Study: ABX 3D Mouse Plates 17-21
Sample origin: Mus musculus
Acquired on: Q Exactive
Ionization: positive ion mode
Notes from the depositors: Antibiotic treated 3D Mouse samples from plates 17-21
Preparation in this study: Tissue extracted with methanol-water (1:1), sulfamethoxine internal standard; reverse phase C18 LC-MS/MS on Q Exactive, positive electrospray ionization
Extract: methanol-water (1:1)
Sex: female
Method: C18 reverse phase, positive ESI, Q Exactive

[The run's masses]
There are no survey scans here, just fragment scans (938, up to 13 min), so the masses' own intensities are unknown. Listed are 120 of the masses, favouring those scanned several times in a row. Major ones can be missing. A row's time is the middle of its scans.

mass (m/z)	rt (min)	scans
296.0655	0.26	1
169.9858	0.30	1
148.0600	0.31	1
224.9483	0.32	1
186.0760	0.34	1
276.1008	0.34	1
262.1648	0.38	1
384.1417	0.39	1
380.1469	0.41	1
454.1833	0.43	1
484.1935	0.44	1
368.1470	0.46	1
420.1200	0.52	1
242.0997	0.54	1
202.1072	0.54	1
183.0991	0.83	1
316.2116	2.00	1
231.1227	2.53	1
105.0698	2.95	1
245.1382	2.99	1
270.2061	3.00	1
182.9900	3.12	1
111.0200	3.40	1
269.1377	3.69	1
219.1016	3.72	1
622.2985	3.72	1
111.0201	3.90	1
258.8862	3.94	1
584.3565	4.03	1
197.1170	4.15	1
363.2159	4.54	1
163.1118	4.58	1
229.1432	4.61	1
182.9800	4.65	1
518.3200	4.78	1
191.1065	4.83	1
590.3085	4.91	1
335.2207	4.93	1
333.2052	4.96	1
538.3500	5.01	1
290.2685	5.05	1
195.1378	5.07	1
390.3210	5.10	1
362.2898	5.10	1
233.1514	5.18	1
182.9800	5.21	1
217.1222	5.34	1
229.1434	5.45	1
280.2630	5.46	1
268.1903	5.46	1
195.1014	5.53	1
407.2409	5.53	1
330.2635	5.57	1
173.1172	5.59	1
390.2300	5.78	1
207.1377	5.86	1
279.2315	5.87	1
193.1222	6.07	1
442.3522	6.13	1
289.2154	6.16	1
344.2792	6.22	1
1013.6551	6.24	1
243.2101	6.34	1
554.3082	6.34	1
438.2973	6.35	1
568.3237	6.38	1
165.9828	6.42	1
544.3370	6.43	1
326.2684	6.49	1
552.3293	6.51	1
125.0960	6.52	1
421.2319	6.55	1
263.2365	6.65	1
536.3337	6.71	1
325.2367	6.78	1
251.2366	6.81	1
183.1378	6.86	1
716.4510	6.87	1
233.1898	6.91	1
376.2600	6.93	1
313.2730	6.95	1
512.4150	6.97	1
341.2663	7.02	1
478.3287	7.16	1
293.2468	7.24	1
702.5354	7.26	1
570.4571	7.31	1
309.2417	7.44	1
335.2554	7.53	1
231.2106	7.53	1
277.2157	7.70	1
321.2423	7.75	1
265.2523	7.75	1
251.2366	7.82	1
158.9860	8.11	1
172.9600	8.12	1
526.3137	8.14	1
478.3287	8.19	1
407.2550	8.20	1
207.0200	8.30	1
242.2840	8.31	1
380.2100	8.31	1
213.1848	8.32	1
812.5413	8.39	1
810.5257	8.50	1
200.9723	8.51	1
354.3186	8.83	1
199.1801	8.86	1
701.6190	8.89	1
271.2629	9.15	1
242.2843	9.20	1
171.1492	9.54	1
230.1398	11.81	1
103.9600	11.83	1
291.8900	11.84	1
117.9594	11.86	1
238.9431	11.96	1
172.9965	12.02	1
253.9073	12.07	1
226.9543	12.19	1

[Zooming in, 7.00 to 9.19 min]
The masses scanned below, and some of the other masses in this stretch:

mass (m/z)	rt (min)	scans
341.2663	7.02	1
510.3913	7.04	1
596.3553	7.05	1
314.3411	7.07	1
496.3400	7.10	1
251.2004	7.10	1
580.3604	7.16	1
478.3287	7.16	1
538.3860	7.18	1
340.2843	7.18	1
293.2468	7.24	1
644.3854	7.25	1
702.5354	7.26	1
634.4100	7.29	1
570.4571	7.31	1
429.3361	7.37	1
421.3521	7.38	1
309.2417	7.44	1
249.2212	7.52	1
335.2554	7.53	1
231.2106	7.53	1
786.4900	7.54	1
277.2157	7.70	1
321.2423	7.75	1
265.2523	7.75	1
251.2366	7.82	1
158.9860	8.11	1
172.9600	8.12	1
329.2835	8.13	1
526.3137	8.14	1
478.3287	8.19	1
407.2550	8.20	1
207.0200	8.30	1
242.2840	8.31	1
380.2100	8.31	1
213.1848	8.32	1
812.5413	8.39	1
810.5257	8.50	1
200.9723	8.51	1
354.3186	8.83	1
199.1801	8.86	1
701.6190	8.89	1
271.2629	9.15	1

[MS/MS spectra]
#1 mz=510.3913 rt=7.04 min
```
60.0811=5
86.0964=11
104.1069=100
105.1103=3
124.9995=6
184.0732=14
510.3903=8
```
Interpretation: LPC O-18:0, C26H56NO6P, [M+H]+ (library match). (ether lysophosphatidylcholine).
Fragment ions: 60.0811 C3H10N+; 86.0964 C5H12N+; 104.1069 C5H14NO+; 124.9995 C2H6O4P+; 184.0732 C5H15NO4P+; 510.3903 C26H57NO6P+ (precursor)

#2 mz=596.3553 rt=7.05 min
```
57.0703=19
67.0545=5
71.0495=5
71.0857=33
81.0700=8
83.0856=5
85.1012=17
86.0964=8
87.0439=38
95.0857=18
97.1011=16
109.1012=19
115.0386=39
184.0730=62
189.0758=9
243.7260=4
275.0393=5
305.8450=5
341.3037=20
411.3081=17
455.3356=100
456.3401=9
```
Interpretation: Composition C28H55NO10P+; not identified further. Class: Glycerophospholipids.
Fragment ions: 57.0703 C4H9+; 67.0545 C5H7+; 71.0495 C4H7O+; 71.0857 C5H11+; 81.0700 C6H9+; 83.0856 C6H11+; 85.1012 C6H13+; 86.0964 C5H12N+; 87.0439 C4H7O2+; 95.0857 C7H11+; 97.1011 C7H13+; 109.1012 C8H13+; 115.0386 C5H7O3+; 184.0730 C5H15NO4P+; 189.0758 C8H13O5+; 341.3037 C21H41O3+; 455.3356 C26H47O6+

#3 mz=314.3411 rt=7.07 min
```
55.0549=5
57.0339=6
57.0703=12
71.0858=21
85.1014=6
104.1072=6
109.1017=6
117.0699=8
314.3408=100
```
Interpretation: Ion formula probably C20H44NO+.
Fragment ions: 55.0549 C4H7+; 57.0339 C3H5O+; 57.0703 C4H9+; 71.0858 C5H11+; 85.1014 C6H13+; 104.1072 C5H14NO+; 109.1017 C8H13+; 314.3408 C20H44NO+ (precursor)

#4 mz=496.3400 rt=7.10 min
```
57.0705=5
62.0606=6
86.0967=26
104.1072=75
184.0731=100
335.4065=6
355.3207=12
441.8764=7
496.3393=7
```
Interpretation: Composition C24H51NO7P+; not identified further.
Fragment ions: 57.0705 C4H9+; 62.0606 C2H8NO+; 86.0967 C5H12N+; 104.1072 C5H14NO+; 184.0731 C5H15NO4P+; 355.3207 C22H43O3+; 496.3393 C24H51NO7P+ (precursor)

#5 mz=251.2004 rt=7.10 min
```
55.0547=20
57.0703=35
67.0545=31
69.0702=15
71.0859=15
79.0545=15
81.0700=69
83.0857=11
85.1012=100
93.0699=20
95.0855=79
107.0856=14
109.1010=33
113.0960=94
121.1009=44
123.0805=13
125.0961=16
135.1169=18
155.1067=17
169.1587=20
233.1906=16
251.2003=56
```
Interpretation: Composition C16H27O2+; not identified further.
Fragment ions: 55.0547 C4H7+; 57.0703 C4H9+; 67.0545 C5H7+; 69.0702 C5H9+; 71.0859 C5H11+; 79.0545 C6H7+; 81.0700 C6H9+; 83.0857 C6H11+; 85.1012 C6H13+; 93.0699 C7H9+; 95.0855 C7H11+; 107.0856 C8H11+; 109.1010 C8H13+; 113.0960 C7H13O+; 121.1009 C9H13+; 123.0805 C8H11O+; 125.0961 C8H13O+; 135.1169 C10H15+; 155.1067 C9H15O2+ (C7H12 lost); 169.1587 C11H21O+ (C5H6O lost); 233.1906 C16H25O+ (H2O lost); 251.2003 C16H27O2+ (precursor)

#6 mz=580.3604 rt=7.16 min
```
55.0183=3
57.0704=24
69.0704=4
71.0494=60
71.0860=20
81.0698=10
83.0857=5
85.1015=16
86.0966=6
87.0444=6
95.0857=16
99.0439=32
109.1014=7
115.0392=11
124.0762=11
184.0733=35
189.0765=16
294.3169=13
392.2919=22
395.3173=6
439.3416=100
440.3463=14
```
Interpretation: Composition C28H55NO9P+; not identified further. Class: Glycerophospholipids.
Fragment ions: 57.0704 C4H9+; 71.0494 C4H7O+; 71.0860 C5H11+; 81.0698 C6H9+; 83.0857 C6H11+; 85.1015 C6H13+; 86.0966 C5H12N+; 87.0444 C4H7O2+; 95.0857 C7H11+; 99.0439 C5H7O2+; 109.1014 C8H13+; 115.0392 C5H7O3+; 124.0762 C7H10NO+; 184.0733 C5H15NO4P+; 189.0765 C8H13O5+; 392.2919 C20H43NO4P+; 439.3416 C26H47O5+

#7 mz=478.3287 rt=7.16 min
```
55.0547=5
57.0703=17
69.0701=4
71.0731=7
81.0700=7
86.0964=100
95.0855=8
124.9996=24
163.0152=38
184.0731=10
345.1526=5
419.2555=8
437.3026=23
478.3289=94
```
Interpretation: Composition C24H49NO6P+; not identified further. Class: Glycerophospholipids.
Fragment ions: 55.0547 C4H7+; 57.0703 C4H9+; 81.0700 C6H9+; 86.0964 C5H12N+; 95.0855 C7H11+; 124.9996 C2H6O4P+; 163.0152 C5H8O4P+; 184.0731 C5H15NO4P+; 419.2555 C21H40O6P+ (C3H9N lost); 437.3026 C22H46O6P+ (C2H3N lost); 478.3289 C24H49NO6P+ (precursor)

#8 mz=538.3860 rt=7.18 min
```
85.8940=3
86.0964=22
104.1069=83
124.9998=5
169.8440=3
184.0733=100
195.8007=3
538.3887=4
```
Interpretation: [M+H]+ of LPC 19:0, C27H56NO7P (rule-based lipid annotation).
Fragment ions: 86.0964 C5H12N+; 104.1069 C5H14NO+; 124.9998 C2H6O4P+; 184.0733 C5H15NO4P+; 538.3887 C27H57NO7P+ (precursor)

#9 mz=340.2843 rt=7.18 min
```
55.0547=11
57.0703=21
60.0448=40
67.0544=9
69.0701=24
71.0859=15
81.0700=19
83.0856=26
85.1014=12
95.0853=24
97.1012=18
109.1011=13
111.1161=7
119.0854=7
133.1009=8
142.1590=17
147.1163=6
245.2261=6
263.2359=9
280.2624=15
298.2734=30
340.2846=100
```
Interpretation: C20H38NO3+; most likely C20H37NO3 as [M+H]+. No structure assigned. Class: Fatty Acyls.
Fragment ions: 55.0547 C4H7+; 57.0703 C4H9+; 60.0448 C2H6NO+; 67.0544 C5H7+; 69.0701 C5H9+; 71.0859 C5H11+; 81.0700 C6H9+; 83.0856 C6H11+; 85.1014 C6H13+; 95.0853 C7H11+; 97.1012 C7H13+; 109.1011 C8H13+; 111.1161 C8H15+; 119.0854 C9H11+; 133.1009 C10H13+; 142.1590 C9H20N+; 147.1163 C11H15+; 245.2261 C18H29+; 263.2359 C18H31O+ (C2H7NO2 lost); 280.2624 C18H34NO+ (C2H4O2 lost); 298.2734 C18H36NO2+ (C2H2O lost); 340.2846 C20H38NO3+ (precursor)

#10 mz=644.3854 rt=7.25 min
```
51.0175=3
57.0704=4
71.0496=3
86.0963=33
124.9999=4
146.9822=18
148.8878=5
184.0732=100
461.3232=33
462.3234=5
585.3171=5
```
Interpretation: Composition C31H60NNaO9P+; not identified further. Class: Glycerophospholipids.
Fragment ions: 57.0704 C4H9+; 86.0963 C5H12N+; 146.9822 C2H5NaO4P+; 461.3232 C26H46NaO5+; 585.3171 C28H51NaO9P+ (C3H9N lost)

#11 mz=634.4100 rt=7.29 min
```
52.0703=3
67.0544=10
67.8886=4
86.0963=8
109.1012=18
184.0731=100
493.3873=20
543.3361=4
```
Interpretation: Ion formula probably C32H61NO9P+. Class: Glycerophospholipids.
Fragment ions: 67.0544 C5H7+; 86.0963 C5H12N+; 109.1012 C8H13+; 184.0731 C5H15NO4P+; 493.3873 C30H53O5+

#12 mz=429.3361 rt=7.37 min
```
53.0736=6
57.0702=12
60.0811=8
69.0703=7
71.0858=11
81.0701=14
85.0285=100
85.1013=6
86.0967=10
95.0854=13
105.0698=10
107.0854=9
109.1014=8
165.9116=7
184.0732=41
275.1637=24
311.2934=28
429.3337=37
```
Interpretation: Fragments with one fitting formula: 109.1014 C8H13+, 107.0854 C8H11+, 105.0698 C8H9+, 95.0854 C7H11+, 86.0967 C5H12N+, 85.1013 C6H13+, 85.0285 C4H5O2+, 81.0701 C6H9+, 71.0858 C5H11+, 69.0703 C5H9+, 60.0811 C3H10N+, 57.0702 C4H9+. Possible markers: 85.0285 (the acylcarnitine marker).

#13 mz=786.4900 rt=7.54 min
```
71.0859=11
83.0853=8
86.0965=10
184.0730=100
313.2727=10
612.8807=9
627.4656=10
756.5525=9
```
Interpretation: A weak lead: PS 35:4;O, C41H72NO11P, [M+H]+.
Fragment ions: 71.0859 C5H11+; 83.0853 C6H11+; 86.0965 C5H12N+; 184.0730 C5H15NO4P+; 313.2727 C19H37O3+

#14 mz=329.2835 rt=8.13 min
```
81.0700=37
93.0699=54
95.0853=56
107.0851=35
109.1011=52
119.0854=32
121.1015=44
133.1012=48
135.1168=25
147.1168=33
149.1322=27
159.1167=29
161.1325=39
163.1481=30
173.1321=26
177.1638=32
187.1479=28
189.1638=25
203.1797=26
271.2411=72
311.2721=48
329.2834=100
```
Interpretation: Composition C23H37O+; not identified further.
Fragment ions: 81.0700 C6H9+; 93.0699 C7H9+; 95.0853 C7H11+; 107.0851 C8H11+; 109.1011 C8H13+; 119.0854 C9H11+; 121.1015 C9H13+; 133.1012 C10H13+; 135.1168 C10H15+; 147.1168 C11H15+; 149.1322 C11H17+; 159.1167 C12H15+; 161.1325 C12H17+; 163.1481 C12H19+; 173.1321 C13H17+; 177.1638 C13H21+; 187.1479 C14H19+; 189.1638 C14H21+; 203.1797 C15H23+; 271.2411 C20H31+ (C3H6O lost); 311.2721 C23H35+ (H2O lost); 329.2834 C23H37O+ (precursor)

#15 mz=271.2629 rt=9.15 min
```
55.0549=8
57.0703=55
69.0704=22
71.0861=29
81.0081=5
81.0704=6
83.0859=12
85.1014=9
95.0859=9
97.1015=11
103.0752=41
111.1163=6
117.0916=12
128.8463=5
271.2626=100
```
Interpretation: C17H35O2+; most likely C17H34O2 as [M+H]+. No structure assigned. Class: Fatty Acyls.
Fragment ions: 55.0549 C4H7+; 57.0703 C4H9+; 69.0704 C5H9+; 71.0861 C5H11+; 81.0704 C6H9+; 83.0859 C6H11+; 85.1014 C6H13+; 95.0859 C7H11+; 97.1015 C7H13+; 103.0752 C5H11O2+; 111.1163 C8H15+; 117.0916 C6H13O2+; 271.2626 C17H35O2+ (precursor)

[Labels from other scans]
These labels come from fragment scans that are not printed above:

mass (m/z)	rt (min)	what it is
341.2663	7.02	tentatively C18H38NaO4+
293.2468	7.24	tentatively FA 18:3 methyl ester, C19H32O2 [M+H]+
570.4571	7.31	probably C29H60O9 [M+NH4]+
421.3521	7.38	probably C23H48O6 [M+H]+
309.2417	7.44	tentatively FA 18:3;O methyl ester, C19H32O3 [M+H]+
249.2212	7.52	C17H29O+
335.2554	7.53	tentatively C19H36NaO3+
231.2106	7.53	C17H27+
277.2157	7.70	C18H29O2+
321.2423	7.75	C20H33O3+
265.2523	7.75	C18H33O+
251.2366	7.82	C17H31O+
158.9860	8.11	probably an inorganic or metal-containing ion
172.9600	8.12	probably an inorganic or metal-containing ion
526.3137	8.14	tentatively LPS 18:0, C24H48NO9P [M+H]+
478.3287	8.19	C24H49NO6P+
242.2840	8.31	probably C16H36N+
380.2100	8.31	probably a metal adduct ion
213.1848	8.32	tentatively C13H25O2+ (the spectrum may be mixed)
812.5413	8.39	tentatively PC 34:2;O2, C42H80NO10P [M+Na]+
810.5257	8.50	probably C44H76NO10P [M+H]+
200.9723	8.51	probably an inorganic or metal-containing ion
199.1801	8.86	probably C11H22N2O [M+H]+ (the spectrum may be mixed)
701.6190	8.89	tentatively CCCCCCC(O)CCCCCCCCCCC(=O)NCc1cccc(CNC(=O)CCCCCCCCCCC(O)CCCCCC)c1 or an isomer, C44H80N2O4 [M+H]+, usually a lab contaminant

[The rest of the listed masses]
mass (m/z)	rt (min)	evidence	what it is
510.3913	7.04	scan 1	putatively LPC O-18:0, C26H56NO6P [M+H]+
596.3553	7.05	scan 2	C28H55NO10P+
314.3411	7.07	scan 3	tentatively C20H44NO+
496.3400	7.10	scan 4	C24H51NO7P+
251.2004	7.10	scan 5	C16H27O2+
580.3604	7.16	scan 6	C28H55NO9P+
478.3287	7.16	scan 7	C24H49NO6P+
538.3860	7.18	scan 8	LPC 19:0, C27H56NO7P [M+H]+
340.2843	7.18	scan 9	probably C20H37NO3 [M+H]+
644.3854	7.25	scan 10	C31H60NNaO9P+
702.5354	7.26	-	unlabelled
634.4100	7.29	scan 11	tentatively C32H61NO9P+
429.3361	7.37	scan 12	unlabelled
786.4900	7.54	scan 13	tentatively PS 35:4;O, C41H72NO11P [M+H]+
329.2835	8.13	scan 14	C23H37O+
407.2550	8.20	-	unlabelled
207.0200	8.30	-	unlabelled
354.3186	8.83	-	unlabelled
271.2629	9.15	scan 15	probably C17H34O2 [M+H]+